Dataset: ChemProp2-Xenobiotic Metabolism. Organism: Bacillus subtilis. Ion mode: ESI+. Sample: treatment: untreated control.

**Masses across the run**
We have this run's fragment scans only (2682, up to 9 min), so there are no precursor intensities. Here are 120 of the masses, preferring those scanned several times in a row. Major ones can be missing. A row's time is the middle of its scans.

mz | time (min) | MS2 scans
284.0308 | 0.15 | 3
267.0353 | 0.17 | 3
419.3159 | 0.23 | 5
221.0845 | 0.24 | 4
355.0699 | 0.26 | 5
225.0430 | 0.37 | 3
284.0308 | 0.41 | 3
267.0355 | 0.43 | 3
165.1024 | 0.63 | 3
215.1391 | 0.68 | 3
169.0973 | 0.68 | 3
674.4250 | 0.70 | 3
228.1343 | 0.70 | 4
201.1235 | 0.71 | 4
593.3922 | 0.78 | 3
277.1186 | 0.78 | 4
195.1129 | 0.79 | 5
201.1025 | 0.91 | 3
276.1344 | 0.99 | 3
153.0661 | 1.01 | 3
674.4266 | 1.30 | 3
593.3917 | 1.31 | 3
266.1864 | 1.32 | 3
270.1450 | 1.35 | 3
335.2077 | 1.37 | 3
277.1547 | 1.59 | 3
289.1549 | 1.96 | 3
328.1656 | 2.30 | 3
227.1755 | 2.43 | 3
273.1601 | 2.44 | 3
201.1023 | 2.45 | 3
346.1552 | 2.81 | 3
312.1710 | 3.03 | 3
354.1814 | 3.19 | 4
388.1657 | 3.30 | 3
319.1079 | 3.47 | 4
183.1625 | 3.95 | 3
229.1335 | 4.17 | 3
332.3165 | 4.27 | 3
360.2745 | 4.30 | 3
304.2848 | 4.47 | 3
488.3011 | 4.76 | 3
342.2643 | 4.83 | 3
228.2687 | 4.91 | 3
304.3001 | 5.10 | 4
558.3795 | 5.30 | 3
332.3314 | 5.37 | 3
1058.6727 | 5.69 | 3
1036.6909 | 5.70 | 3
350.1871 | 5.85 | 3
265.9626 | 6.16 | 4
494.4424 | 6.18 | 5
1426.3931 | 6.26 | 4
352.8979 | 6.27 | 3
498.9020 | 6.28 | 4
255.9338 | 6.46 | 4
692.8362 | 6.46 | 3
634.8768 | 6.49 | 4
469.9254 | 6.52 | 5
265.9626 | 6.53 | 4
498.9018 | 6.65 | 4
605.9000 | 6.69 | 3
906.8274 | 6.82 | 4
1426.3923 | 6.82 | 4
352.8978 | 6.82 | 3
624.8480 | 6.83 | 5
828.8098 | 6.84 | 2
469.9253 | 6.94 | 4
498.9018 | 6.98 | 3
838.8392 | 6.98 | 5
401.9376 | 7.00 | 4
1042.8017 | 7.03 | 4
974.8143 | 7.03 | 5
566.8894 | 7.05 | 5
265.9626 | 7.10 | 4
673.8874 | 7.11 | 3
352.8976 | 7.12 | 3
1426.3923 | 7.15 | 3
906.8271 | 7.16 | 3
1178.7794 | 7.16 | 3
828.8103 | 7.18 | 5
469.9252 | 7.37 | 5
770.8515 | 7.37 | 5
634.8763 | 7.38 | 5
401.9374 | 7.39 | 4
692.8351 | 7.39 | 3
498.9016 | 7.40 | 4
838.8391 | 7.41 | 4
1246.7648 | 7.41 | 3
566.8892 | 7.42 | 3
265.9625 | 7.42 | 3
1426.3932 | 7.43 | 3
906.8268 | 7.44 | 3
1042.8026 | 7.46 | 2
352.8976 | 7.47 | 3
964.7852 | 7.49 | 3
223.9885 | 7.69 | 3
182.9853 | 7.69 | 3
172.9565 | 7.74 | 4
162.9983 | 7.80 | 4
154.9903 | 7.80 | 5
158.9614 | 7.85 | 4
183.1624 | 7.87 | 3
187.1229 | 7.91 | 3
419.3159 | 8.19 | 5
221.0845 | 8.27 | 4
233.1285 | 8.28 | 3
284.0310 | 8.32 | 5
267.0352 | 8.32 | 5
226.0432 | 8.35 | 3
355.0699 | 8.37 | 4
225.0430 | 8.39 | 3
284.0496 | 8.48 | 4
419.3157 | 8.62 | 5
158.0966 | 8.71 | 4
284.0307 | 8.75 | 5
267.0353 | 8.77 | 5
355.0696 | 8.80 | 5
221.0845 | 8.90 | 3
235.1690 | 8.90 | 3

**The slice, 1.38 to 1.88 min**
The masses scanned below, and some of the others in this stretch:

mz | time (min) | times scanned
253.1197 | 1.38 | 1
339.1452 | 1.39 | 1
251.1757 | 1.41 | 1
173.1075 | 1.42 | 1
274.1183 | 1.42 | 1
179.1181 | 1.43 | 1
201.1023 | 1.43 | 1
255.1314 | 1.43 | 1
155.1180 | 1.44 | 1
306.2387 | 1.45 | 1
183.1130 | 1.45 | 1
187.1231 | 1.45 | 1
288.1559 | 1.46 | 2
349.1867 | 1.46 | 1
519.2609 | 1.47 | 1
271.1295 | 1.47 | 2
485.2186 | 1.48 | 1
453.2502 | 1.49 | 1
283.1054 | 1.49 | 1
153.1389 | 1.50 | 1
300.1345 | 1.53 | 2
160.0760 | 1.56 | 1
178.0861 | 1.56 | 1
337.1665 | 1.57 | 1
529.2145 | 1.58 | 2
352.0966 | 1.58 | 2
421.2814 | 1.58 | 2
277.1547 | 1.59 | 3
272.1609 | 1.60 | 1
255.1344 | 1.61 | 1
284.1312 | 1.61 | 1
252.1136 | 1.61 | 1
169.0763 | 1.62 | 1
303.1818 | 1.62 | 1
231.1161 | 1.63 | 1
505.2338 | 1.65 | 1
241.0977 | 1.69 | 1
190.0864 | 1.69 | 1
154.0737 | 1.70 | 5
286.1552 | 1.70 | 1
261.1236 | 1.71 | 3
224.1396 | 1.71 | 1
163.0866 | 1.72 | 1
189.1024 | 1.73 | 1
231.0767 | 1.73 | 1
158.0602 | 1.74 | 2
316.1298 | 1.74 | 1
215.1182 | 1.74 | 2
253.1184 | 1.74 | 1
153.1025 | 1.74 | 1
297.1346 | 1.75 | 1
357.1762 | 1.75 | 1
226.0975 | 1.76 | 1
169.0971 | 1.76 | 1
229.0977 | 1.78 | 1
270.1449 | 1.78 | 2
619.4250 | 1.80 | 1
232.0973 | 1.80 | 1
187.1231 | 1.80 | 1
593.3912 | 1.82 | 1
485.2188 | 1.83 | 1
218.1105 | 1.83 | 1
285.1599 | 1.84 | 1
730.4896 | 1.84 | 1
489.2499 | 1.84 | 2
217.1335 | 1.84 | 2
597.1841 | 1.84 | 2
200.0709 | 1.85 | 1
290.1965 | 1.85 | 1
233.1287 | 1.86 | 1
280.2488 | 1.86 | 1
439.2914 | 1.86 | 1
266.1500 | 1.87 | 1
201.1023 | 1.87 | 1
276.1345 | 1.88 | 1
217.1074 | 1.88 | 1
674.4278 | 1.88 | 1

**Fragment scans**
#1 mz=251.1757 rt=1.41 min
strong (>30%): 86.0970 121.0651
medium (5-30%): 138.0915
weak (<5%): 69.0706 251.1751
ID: Ion C14H23N2O2+, likely [M+H]+ of C14H22N2O2; structure open. Class: Carboxylic acids and derivatives.
Peak formulas, by exact mass: 251.1751: precursor; 138.0915: C8H12NO+; 121.0651: C8H9O+; 86.0970: C5H12N+; 69.0706: C5H9+

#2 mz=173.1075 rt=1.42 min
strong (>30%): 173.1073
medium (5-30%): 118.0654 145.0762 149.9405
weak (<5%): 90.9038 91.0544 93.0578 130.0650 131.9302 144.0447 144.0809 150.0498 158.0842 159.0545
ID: Composition C11H13N2+; not identified further.
Peak formulas, by exact mass: 173.1073: precursor; 145.0762: C9H9N2+ (loss of C2H4); 144.0809: C10H10N+ (loss of CH3N); 130.0650: C9H8N+ (loss of C2H5N); 118.0654: C8H8N+ (loss of C3H5N); 93.0578: C6H7N+•; 91.0544: C7H7+ (loss of C4H6N2)

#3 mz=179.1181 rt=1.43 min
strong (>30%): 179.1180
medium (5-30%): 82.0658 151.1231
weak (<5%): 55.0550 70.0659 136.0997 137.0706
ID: Composition C10H15N2O+; not identified further.
Peak formulas, by exact mass: 179.1180: precursor; 151.1231: C9H15N2+ (loss of CO); 82.0658: C5H8N+ (loss of C5H7NO); 55.0550: C4H7+

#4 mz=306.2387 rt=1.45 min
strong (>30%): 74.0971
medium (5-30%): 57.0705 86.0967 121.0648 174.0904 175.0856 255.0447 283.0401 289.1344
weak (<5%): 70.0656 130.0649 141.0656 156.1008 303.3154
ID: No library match. Ranked ion formulas (unconfirmed): C14H32N3O4+, score 0.15. Small ions: 86.0967 C5H12N+, 74.0971 C4H12N+.

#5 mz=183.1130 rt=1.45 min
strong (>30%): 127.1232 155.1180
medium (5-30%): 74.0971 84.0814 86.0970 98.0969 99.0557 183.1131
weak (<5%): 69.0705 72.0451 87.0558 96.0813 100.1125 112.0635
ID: Ion formula probably C9H15N2O2+.
Peak formulas, by exact mass: 183.1131: precursor; 155.1180: C8H15N2O+ (loss of CO); 127.1232: C7H15N2+ (loss of C2O2); 99.0557: C4H7N2O+ (loss of C5H8O); 98.0969: C6H12N+ (loss of C3H3NO2); 86.0970: C5H12N+ (loss of C4H3NO2); 84.0814: C5H10N+ (loss of C4H5NO2); 74.0971: C4H12N+; 69.0705: C5H9+

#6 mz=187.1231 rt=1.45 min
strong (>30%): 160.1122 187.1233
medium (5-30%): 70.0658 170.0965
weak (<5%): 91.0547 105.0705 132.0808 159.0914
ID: Composition C12H15N2+; not identified further.
Peak formulas, by exact mass: 187.1233: precursor; 170.0965: C12H12N+ (loss of NH3); 160.1122: C11H14N+ (loss of HCN); 70.0658: C4H8N+

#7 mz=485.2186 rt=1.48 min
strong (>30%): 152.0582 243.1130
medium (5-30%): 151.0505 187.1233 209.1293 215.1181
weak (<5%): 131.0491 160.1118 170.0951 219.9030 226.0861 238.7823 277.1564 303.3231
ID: Composition C28H29N4O4+; not identified further.
Peak formulas, by exact mass: 243.1130: C14H15N2O2+; 215.1181: C13H15N2O+; 209.1293: C11H17N2O2+; 187.1233: C12H15N2+; 152.0582: C7H8N2O2+•; 151.0505: C7H7N2O2+

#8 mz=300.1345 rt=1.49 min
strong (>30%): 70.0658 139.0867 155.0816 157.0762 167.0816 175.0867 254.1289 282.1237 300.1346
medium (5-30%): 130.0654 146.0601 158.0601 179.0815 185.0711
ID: Tentatively O=C1C2CC3(O)c4ccccc4NC3N2C(=O)C2CCCN12 or a related isomer (C16H17N3O3, [M+H]+).
Peak formulas, by exact mass: 300.1346: precursor; 282.1237: C16H16N3O2+ (loss of H2O); 254.1289: C15H16N3O+ (loss of CH2O2); 185.0711: C11H9N2O+; 179.0815: C9H11N2O2+; 175.0867: C10H11N2O+; 167.0816: C8H11N2O2+; 158.0601: C10H8NO+; 157.0762: C10H9N2+; 155.0816: C7H11N2O2+; 146.0601: C9H8NO+; 139.0867: C7H11N2O+; 130.0654: C9H8N+; 70.0658: C4H8N+

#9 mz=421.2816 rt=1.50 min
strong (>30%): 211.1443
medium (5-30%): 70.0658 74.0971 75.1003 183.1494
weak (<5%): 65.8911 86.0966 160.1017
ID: Composition C22H37N4O4+; not identified further. Class: Carboxylic acids and derivatives.
Peak formulas, by exact mass: 211.1443: C11H19N2O2+; 183.1494: C10H19N2O+; 86.0966: C5H12N+; 74.0971: C4H12N+; 70.0658: C4H8N+

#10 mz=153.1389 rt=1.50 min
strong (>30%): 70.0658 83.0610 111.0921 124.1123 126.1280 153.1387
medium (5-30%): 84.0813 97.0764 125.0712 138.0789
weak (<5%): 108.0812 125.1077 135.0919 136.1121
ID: Composition C9H17N2+; not identified further.
Peak formulas, by exact mass: 153.1387: precursor; 136.1121: C9H14N+ (loss of NH3); 126.1280: C8H16N+ (loss of HCN); 124.1123: C8H14N+ (loss of CH3N); 111.0921: C6H11N2+ (loss of C3H6); 97.0764: C5H9N2+ (loss of C4H8); 84.0813: C5H10N+ (loss of C4H7N); 83.0610: C4H7N2+ (loss of C5H10); 70.0658: C4H8N+ (loss of C5H9N)

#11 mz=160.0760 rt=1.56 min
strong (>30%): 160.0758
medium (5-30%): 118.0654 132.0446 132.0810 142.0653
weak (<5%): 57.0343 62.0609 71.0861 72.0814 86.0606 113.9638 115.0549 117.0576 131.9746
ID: Composition C10H10NO+; not identified further.
Peak formulas, by exact mass: 160.0758: precursor; 142.0653: C10H8N+ (loss of H2O); 132.0810: C9H10N+ (loss of CO); 132.0446: C8H6NO+ (loss of C2H4); 118.0654: C8H8N+ (loss of C2H2O); 115.0549: C9H7+ (loss of CH3NO)

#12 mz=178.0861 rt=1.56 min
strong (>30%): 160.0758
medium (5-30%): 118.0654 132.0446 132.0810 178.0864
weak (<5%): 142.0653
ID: Ion C10H12NO2+, likely [M+H]+ of C10H11NO2; structure open.
Possible structures for C10H11NO2 [M+H]+ (probability): 3-(2-hydroxyethyl)-1,3-dihydroindol-2-one, O=C1Nc2ccccc2C1CCO 9%; 3-hydroxy-1,3,4,5-tetrahydro-1-benzazepin-2-one, O=C1Nc2ccccc2CCC1O 8%; 3a-Hydroxyfuroindoline, OC12CCOC1Nc1ccccc12 4%; CC1c2ccccc2NC(=O)C1O (in silico) 3%; other 76%
Peak formulas, by exact mass: 178.0864: precursor; 160.0758: C10H10NO+ (loss of H2O); 142.0653: C10H8N+ (loss of 2 H2O); 132.0810: C9H10N+ (loss of CH2O2); 132.0446: C8H6NO+ (loss of C2H6O); 118.0654: C8H8N+ (loss of C2H4O2)

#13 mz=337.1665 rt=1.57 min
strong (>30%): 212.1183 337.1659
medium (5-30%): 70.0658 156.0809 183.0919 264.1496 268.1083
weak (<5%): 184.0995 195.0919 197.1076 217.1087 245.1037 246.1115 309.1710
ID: Ion C19H21N4O2+, likely [M+H]+ of C19H20N4O2; structure open.
Possible structures for C19H20N4O2 [M+H]+ (probability): O=C1C2Cc3[nH]cnc3C(Cc3ccccc3)N2C(=O)C2CCCN12 (in silico) 11%; O=C1NC(Cc2ncn3c2CCc2ccccc2-3)C(=O)N2CCCC12 (in silico) 4%; other 85%
Peak formulas, by exact mass: 337.1659: precursor; 309.1710: C18H21N4O+ (loss of CO); 268.1083: C15H14N3O2+ (loss of C4H7N); 264.1496: C17H18N3+ (loss of C2H3NO2); 246.1115: C12H14N4O2+•; 245.1037: C12H13N4O2+ (loss of C7H8); 217.1087: C11H13N4O+; 212.1183: C13H14N3+; 197.1076: C13H13N2+; 195.0919: C13H11N2+; 183.0919: C12H11N2+; 156.0809: C11H10N+; 70.0658: C4H8N+

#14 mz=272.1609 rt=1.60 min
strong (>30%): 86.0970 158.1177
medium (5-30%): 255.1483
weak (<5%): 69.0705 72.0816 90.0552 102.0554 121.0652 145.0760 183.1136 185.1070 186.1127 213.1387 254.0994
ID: Ion formula probably C12H22N3O4+.
Peak formulas, by exact mass: 158.1177: C8H16NO2+; 86.0970: C5H12N+; 69.0705: C5H9+

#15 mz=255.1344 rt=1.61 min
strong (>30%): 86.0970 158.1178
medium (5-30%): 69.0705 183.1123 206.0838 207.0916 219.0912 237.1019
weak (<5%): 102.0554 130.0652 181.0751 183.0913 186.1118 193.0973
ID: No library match. Ranked ion formulas (unconfirmed): C12H19N2O4+, score 0.29. Small ions: 158.1178 C8H16NO2+, 86.0970 C5H12N+.

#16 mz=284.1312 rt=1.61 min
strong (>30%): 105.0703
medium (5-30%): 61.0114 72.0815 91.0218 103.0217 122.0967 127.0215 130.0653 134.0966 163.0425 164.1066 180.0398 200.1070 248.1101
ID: Ion C14H22NO3S+, likely [M+H]+ of C14H21NO3S; structure open.
Peak formulas, by exact mass: 248.1101: C14H18NOS+ (loss of 2 H2O); 200.1070: C13H14NO+; 164.1066: C10H14NO+; 163.0425: C6H11O3S+; 134.0966: C9H12N+; 130.0653: C9H8N+; 127.0215: C6H7OS+; 122.0967: C8H12N+; 105.0703: C8H9+; 103.0217: C4H7OS+; 91.0218: C3H7OS+; 72.0815: C4H10N+; 61.0114: C2H5S+

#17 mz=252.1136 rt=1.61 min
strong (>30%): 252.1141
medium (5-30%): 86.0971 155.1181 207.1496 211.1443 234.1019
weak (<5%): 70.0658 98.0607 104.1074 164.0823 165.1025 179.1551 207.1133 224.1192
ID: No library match. No confident formula. Mass differences fit CO to 224.1192. Small ions: 98.0607 C5H8NO+.

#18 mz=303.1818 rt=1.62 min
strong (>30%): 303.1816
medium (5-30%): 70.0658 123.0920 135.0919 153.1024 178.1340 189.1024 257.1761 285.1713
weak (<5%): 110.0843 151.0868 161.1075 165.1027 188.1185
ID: Composition C16H23N4O2+; not identified further.
Peak formulas, by exact mass: 303.1816: precursor; 285.1713: C16H21N4O+ (loss of H2O); 257.1761: C15H21N4+ (loss of CH2O2); 189.1024: C11H13N2O+; 188.1185: C11H14N3+; 178.1340: C10H16N3+; 165.1027: C9H13N2O+; 161.1075: C10H13N2+; 153.1024: C8H13N2O+; 151.0868: C8H11N2O+; 135.0919: C8H11N2+; 123.0920: C7H11N2+; 70.0658: C4H8N+

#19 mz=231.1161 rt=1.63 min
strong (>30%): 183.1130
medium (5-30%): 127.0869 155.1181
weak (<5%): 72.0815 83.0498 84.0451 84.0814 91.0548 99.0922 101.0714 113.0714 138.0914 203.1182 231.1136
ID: [M+H]+ of C10H18N2O2S; probably 3-(2-methylsulfanylethyl)-6-propan-2-ylpiperazine-2,5-dione, CSCCC1NC(=O)C(C(C)C)NC1=O or a near isomer. Class: Carboximidic acids and derivatives.
Peak formulas, by exact mass: 183.1130: C9H15N2O2+ (loss of CH4S); 155.1181: C8H15N2O+ (loss of C2H4OS); 127.0869: C6H11N2O+; 113.0714: C5H9N2O+

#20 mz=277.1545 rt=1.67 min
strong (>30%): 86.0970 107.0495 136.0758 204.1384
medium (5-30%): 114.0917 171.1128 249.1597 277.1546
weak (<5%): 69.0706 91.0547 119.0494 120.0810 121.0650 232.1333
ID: Putatively Cyclo(Tyr-Leu) (C15H20N2O3, [M+H]+): c1(O)ccc(CC2NC(=O)C(CC(C)C)NC2=O)cc1 No standard was run, so an isomer is possible.
Peak formulas, by exact mass: 277.1546: precursor; 249.1597: C14H21N2O2+ (loss of CO); 232.1333: C14H18NO2+ (loss of CH3NO); 204.1384: C13H18NO+ (loss of C2H3NO2); 171.1128: C8H15N2O2+; 136.0758: C8H10NO+; 121.0650: C8H9O+; 119.0494: C8H7O+; 114.0917: C6H12NO+; 107.0495: C7H7O+; 91.0547: C7H7+; 86.0970: C5H12N+; 69.0706: C5H9+

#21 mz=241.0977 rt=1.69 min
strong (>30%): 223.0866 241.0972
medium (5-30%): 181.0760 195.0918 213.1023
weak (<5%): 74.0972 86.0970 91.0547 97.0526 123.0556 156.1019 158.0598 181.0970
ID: Composition C14H13N2O2+; not identified further.
Peak formulas, by exact mass: 241.0972: precursor; 223.0866: C14H11N2O+ (loss of H2O); 213.1023: C13H13N2O+ (loss of CO); 195.0918: C13H11N2+ (loss of CH2O2); 181.0760: C12H9N2+ (loss of C2H4O2); 123.0556: C6H7N2O+

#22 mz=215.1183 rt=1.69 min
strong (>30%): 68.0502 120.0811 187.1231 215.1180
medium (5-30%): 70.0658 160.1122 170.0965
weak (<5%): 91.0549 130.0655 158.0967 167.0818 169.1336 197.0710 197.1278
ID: Ion formula probably C13H15N2O+.
Peak formulas, by exact mass: 215.1180: precursor; 187.1231: C12H15N2+ (loss of CO); 170.0965: C12H12N+ (loss of CH3NO); 160.1122: C11H14N+ (loss of C2HNO); 120.0811: C8H10N+ (loss of C5H5NO); 70.0658: C4H8N+; 68.0502: C4H6N+

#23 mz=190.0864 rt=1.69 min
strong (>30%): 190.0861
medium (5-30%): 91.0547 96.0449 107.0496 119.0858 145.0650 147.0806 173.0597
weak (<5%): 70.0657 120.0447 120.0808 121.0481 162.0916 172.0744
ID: Composition C11H12NO2+; not identified further.
Peak formulas, by exact mass: 190.0861: precursor; 173.0597: C11H9O2+ (loss of NH3); 162.0916: C10H12NO+ (loss of CO); 147.0806: C10H11O+ (loss of HNCO); 145.0650: C10H9O+ (loss of CH3NO); 120.0808: C8H10N+ (loss of C3H2O2); 120.0447: C7H6NO+ (loss of C4H6O); 119.0858: C9H11+ (loss of C2HNO2); 107.0496: C7H7O+ (loss of C4H5NO); 96.0449: C5H6NO+ (loss of C6H6O); 91.0547: C7H7+ (loss of C4H5NO2); 70.0657: C4H8N+

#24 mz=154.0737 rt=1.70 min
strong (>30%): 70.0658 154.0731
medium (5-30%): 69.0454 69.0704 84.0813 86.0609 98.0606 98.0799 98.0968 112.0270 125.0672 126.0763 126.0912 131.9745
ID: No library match. No confident formula. Mass differences fit C3H6 to 112.0270. Small ions: 98.0606 C5H8NO+, 84.0813 C5H10N+.

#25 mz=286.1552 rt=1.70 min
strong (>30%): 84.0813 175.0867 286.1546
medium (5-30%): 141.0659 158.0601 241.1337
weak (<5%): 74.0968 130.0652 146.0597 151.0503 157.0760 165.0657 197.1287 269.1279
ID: Ion C16H20N3O2+, likely [M+H]+ of C16H19N3O2; structure open.
Possible structures for C16H19N3O2 [M+H]+ (probability): NC1(C(=O)NCc2cc(=O)[nH]c3ccccc23)CCCC1 11%; N-[(2-oxo-1H-quinolin-4-yl)methyl]piperidine-2-carboxamide, O=C(NCc1cc(=O)[nH]c2ccccc12)C1CCCCN1 5%; other 84%
Peak formulas, by exact mass: 286.1546: precursor; 241.1337: C15H17N2O+ (loss of CH3NO); 175.0867: C10H11N2O+; 165.0657: C8H9N2O2+; 158.0601: C10H8NO+; 141.0659: C6H9N2O2+; 130.0652: C9H8N+; 84.0813: C5H10N+

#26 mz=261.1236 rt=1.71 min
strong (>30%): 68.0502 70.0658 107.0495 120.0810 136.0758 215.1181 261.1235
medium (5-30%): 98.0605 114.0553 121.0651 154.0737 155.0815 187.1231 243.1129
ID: [M+H]+ of C14H16N2O3; probably cyclo(tyrosyl-prolyl), O=C1NC(Cc2ccc(O)cc2)C(=O)N2CCCC12 or a near isomer.
Peak formulas, by exact mass: 261.1235: precursor; 243.1129: C14H15N2O2+ (loss of H2O); 215.1181: C13H15N2O+ (loss of CH2O2); 187.1231: C12H15N2+ (loss of C2H2O3); 155.0815: C7H11N2O2+; 136.0758: C8H10NO+; 121.0651: C8H9O+; 120.0810: C8H10N+; 114.0553: C5H8NO2+; 107.0495: C7H7O+; 98.0605: C5H8NO+; 70.0658: C4H8N+; 68.0502: C4H6N+

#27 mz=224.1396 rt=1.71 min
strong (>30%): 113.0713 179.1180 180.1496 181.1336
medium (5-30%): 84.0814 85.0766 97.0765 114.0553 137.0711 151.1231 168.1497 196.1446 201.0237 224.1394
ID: Composition C11H18N3O2+; not identified further.
Peak formulas, by exact mass: 224.1394: precursor; 196.1446: C10H18N3O+ (loss of CO); 181.1336: C10H17N2O+ (loss of HNCO); 180.1496: C10H18N3+ (loss of CO2); 179.1180: C10H15N2O+ (loss of CH3NO); 168.1497: C9H18N3+ (loss of C2O2); 151.1231: C9H15N2+ (loss of C2H3NO2); 137.0711: C7H9N2O+ (loss of C4H9NO); 114.0553: C5H8NO2+; 113.0713: C5H9N2O+; 97.0765: C5H9N2+; 85.0766: C4H9N2+; 84.0814: C5H10N+

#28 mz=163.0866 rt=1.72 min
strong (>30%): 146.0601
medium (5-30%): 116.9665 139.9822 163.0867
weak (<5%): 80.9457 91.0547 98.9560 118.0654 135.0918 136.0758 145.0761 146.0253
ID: Composition C9H11N2O+; not identified further.
Peak formulas, by exact mass: 163.0867: precursor; 146.0601: C9H8NO+ (loss of NH3); 145.0761: C9H9N2+ (loss of H2O)

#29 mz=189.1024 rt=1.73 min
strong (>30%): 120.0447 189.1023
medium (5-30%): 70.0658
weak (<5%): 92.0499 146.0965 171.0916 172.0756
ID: Ion C11H13N2O+, likely [M+H]+ of C11H12N2O; structure open.
Possible structures for C11H12N2O [M+H]+ (probability): 1,2,3,9-tetrahydropyrrolo[2,1-b]quinazolin-9-ol, OC1c2ccccc2N=C2CCCN21 49%; 2-propan-2-yl-3H-quinazolin-4-one, CC(C)c1nc2ccccc2c(=O)[nH]1 6%; other 45%
Peak formulas, by exact mass: 189.1023: precursor; 146.0965: C10H12N+ (loss of HNCO); 120.0447: C7H6NO+ (loss of C4H7N); 70.0658: C4H8N+

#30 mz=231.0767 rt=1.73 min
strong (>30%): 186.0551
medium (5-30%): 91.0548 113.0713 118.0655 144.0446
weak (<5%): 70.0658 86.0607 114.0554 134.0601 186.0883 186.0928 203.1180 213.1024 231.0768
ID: Ion C12H11N2O3+, likely [M+H]+ of C12H10N2O3; structure open.
Peak formulas, by exact mass: 231.0768: precursor; 186.0551: C11H8NO2+ (loss of CH3NO); 144.0446: C9H6NO+ (loss of C3H5NO2); 118.0655: C8H8N+; 91.0548: C7H7+

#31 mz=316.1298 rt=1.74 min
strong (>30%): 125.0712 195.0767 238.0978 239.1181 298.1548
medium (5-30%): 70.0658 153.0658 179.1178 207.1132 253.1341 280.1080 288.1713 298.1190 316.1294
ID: Ion C16H18N3O4+, likely [M+H]+ of C16H17N3O4; structure open.
Possible structures for C16H17N3O4 [M+H]+ (probability): Asperochramide D, O=C1NC(CC2(O)C(=O)Nc3ccccc32)C(=O)N2CCCC12 9%; Maremycin D2, C=C1NC(=O)C(C(C)C2(O)C(=O)N(C)c3ccccc32)NC1=O 3%; other 88%
Peak formulas, by exact mass: 316.1294: precursor; 298.1190: C16H16N3O3+ (loss of H2O); 280.1080: C16H14N3O2+ (loss of 2 H2O); 239.1181: C15H15N2O+ (loss of CH3NO3); 238.0978: C14H12N3O+ (loss of C2H6O3); 207.1132: C11H15N2O2+; 195.0767: C9H11N2O3+; 179.1178: C10H15N2O+; 153.0658: C7H9N2O2+; 125.0712: C6H9N2O+; 70.0658: C4H8N+

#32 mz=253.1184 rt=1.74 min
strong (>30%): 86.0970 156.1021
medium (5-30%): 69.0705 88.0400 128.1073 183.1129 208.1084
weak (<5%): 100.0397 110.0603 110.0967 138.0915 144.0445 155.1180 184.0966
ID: Composition C12H17N2O4+; not identified further.
Peak formulas, by exact mass: 183.1129: C9H15N2O2+ (loss of C3H2O2); 156.1021: C8H14NO2+ (loss of C4H3NO2); 144.0445: C9H6NO+; 128.1073: C7H14NO+; 88.0400: C3H6NO2+; 86.0970: C5H12N+; 69.0705: C5H9+

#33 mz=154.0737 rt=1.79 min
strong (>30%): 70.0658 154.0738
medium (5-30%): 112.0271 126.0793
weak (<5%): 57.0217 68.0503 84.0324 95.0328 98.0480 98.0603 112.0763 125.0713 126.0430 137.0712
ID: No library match. No confident formula. Mass differences fit C3H6 to 112.0271. Small ions: 137.0712 C7H9N2O+.

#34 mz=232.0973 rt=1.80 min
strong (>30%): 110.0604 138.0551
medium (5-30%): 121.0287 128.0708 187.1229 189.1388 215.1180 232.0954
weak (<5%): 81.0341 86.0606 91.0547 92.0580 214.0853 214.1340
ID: Ion C13H14NO3+, likely [M+H]+ of C13H13NO3; structure open.
Possible structures for C13H13NO3 [M+H]+ (probability): C#CCCC(=O)NCC(=O)Oc1ccccc1 (in silico) 13%; O=C1NCCC=C1CC(=O)c1ccc(O)cc1 12%; other 75%
Peak formulas, by exact mass: 232.0954: precursor; 138.0551: C7H8NO2+ (loss of C6H6O); 128.0708: C6H10NO2+; 121.0287: C7H5O2+; 110.0604: C6H8NO+

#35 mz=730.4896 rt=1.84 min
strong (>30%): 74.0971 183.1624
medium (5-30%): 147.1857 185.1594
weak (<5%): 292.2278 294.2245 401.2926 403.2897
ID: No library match. Ranked ion formulas (unconfirmed): C42H68NO9+, score 0.63. The first would be C42H67NO9 as [M+H]+. If C42H68NO9+: fragment formulas: 292.2278 C18H30NO2+, 74.0971 C4H12N+.

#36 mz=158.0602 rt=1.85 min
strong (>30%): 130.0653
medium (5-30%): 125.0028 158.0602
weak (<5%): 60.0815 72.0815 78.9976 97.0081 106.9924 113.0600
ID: Tentatively Indole-3-acetic acid, O=C(O)Cc1c[nH]c2ccccc12 (C10H9NO2, [M+H-H2O]+).
Possible structures for C10H9NO2 [M+H-H2O]+ (probability): Indole-3-acetic acid, O=C(O)Cc1c[nH]c2ccccc12 58%; other 42%
Peak formulas, by exact mass: 158.0602: precursor; 130.0653: C9H8N+ (loss of CO)

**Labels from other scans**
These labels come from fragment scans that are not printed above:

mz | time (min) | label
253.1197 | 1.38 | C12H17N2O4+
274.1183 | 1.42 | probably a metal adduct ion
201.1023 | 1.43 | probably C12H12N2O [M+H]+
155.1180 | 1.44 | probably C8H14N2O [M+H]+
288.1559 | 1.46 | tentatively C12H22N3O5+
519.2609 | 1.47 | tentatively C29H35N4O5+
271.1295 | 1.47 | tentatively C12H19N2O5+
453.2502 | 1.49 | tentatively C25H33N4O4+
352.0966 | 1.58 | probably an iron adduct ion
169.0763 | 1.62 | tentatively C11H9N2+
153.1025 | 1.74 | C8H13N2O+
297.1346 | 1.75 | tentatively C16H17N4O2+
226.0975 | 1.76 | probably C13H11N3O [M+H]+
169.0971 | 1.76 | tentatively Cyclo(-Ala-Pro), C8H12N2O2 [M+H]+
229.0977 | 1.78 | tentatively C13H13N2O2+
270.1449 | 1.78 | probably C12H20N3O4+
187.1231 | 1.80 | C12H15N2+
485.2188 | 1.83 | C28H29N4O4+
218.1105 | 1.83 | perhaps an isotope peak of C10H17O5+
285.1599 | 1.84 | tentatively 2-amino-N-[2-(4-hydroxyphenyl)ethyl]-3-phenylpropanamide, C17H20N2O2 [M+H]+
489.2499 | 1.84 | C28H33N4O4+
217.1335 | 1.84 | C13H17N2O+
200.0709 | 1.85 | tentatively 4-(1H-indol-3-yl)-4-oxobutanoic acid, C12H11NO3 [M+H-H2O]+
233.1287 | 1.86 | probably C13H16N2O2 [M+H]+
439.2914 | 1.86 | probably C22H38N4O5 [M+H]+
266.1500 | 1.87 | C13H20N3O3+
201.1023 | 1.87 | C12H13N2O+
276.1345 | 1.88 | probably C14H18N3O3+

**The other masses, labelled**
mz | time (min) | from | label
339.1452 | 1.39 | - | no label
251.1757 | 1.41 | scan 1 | probably C14H22N2O2 [M+H]+
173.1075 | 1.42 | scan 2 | C11H13N2+
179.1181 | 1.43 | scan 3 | C10H15N2O+
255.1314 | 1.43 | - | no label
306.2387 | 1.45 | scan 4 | no label
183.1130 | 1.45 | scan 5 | tentatively C9H15N2O2+
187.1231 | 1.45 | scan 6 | C12H15N2+
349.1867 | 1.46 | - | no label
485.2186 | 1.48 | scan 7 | C28H29N4O4+
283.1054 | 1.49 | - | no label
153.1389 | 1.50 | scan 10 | C9H17N2+
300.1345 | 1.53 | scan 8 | tentatively O=C1C2CC3(O)c4ccccc4NC3N2C(=O)C2CCCN12 or an isomer, C16H17N3O3 [M+H]+
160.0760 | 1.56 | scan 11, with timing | probably [M+H-H2O]+ of the molecule that gives 178.0861 (C10H11NO2)
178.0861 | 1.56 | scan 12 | probably C10H11NO2 [M+H]+
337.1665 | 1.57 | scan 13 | probably C19H20N4O2 [M+H]+
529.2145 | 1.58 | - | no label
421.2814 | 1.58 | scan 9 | C22H37N4O4+
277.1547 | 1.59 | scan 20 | putatively Cyclo(Tyr-Leu) or an isomer, C15H20N2O3 [M+H]+
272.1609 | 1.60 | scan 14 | tentatively C12H22N3O4+
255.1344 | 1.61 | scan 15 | no label
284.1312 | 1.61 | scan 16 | probably C14H21NO3S [M+H]+
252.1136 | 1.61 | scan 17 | no label
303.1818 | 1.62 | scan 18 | C16H23N4O2+
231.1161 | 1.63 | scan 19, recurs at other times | likely 3-(2-methylsulfanylethyl)-6-propan-2-ylpiperazine-2,5-dione or an isomer, C10H18N2O2S [M+H]+ (perhaps background, or a peak's tail)
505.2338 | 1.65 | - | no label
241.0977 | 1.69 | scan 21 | C14H13N2O2+
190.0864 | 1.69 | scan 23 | C11H12NO2+
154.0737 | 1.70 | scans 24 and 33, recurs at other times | no label (perhaps background, or a peak's tail)
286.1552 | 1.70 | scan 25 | probably C16H19N3O2 [M+H]+
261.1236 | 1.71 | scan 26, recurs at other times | likely cyclo(tyrosyl-prolyl) or an isomer, C14H16N2O3 [M+H]+ (perhaps background, or a peak's tail)
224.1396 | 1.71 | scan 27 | C11H18N3O2+
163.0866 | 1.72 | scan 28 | C9H11N2O+
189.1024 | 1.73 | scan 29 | probably C11H12N2O [M+H]+
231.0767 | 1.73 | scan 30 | probably C12H10N2O3 [M+H]+
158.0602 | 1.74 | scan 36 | tentatively Indole-3-acetic acid, C10H9NO2 [M+H-H2O]+
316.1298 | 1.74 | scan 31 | probably C16H17N3O4 [M+H]+
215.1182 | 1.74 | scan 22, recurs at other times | tentatively C13H15N2O+ (perhaps background, or a peak's tail)
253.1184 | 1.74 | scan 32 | C12H17N2O4+
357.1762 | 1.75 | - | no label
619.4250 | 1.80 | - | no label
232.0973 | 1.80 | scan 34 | probably C13H13NO3 [M+H]+
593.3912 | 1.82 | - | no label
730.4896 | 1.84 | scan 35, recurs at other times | no label (perhaps background, or a peak's tail)
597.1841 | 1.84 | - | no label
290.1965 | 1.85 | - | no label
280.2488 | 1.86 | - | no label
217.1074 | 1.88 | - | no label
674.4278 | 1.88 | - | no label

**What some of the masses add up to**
- At 1.56 min, 2 masses probably come from one molecule, C10H11NO2: 178.0861 [M+H]+ and 160.0760 [M+H-H2O]+.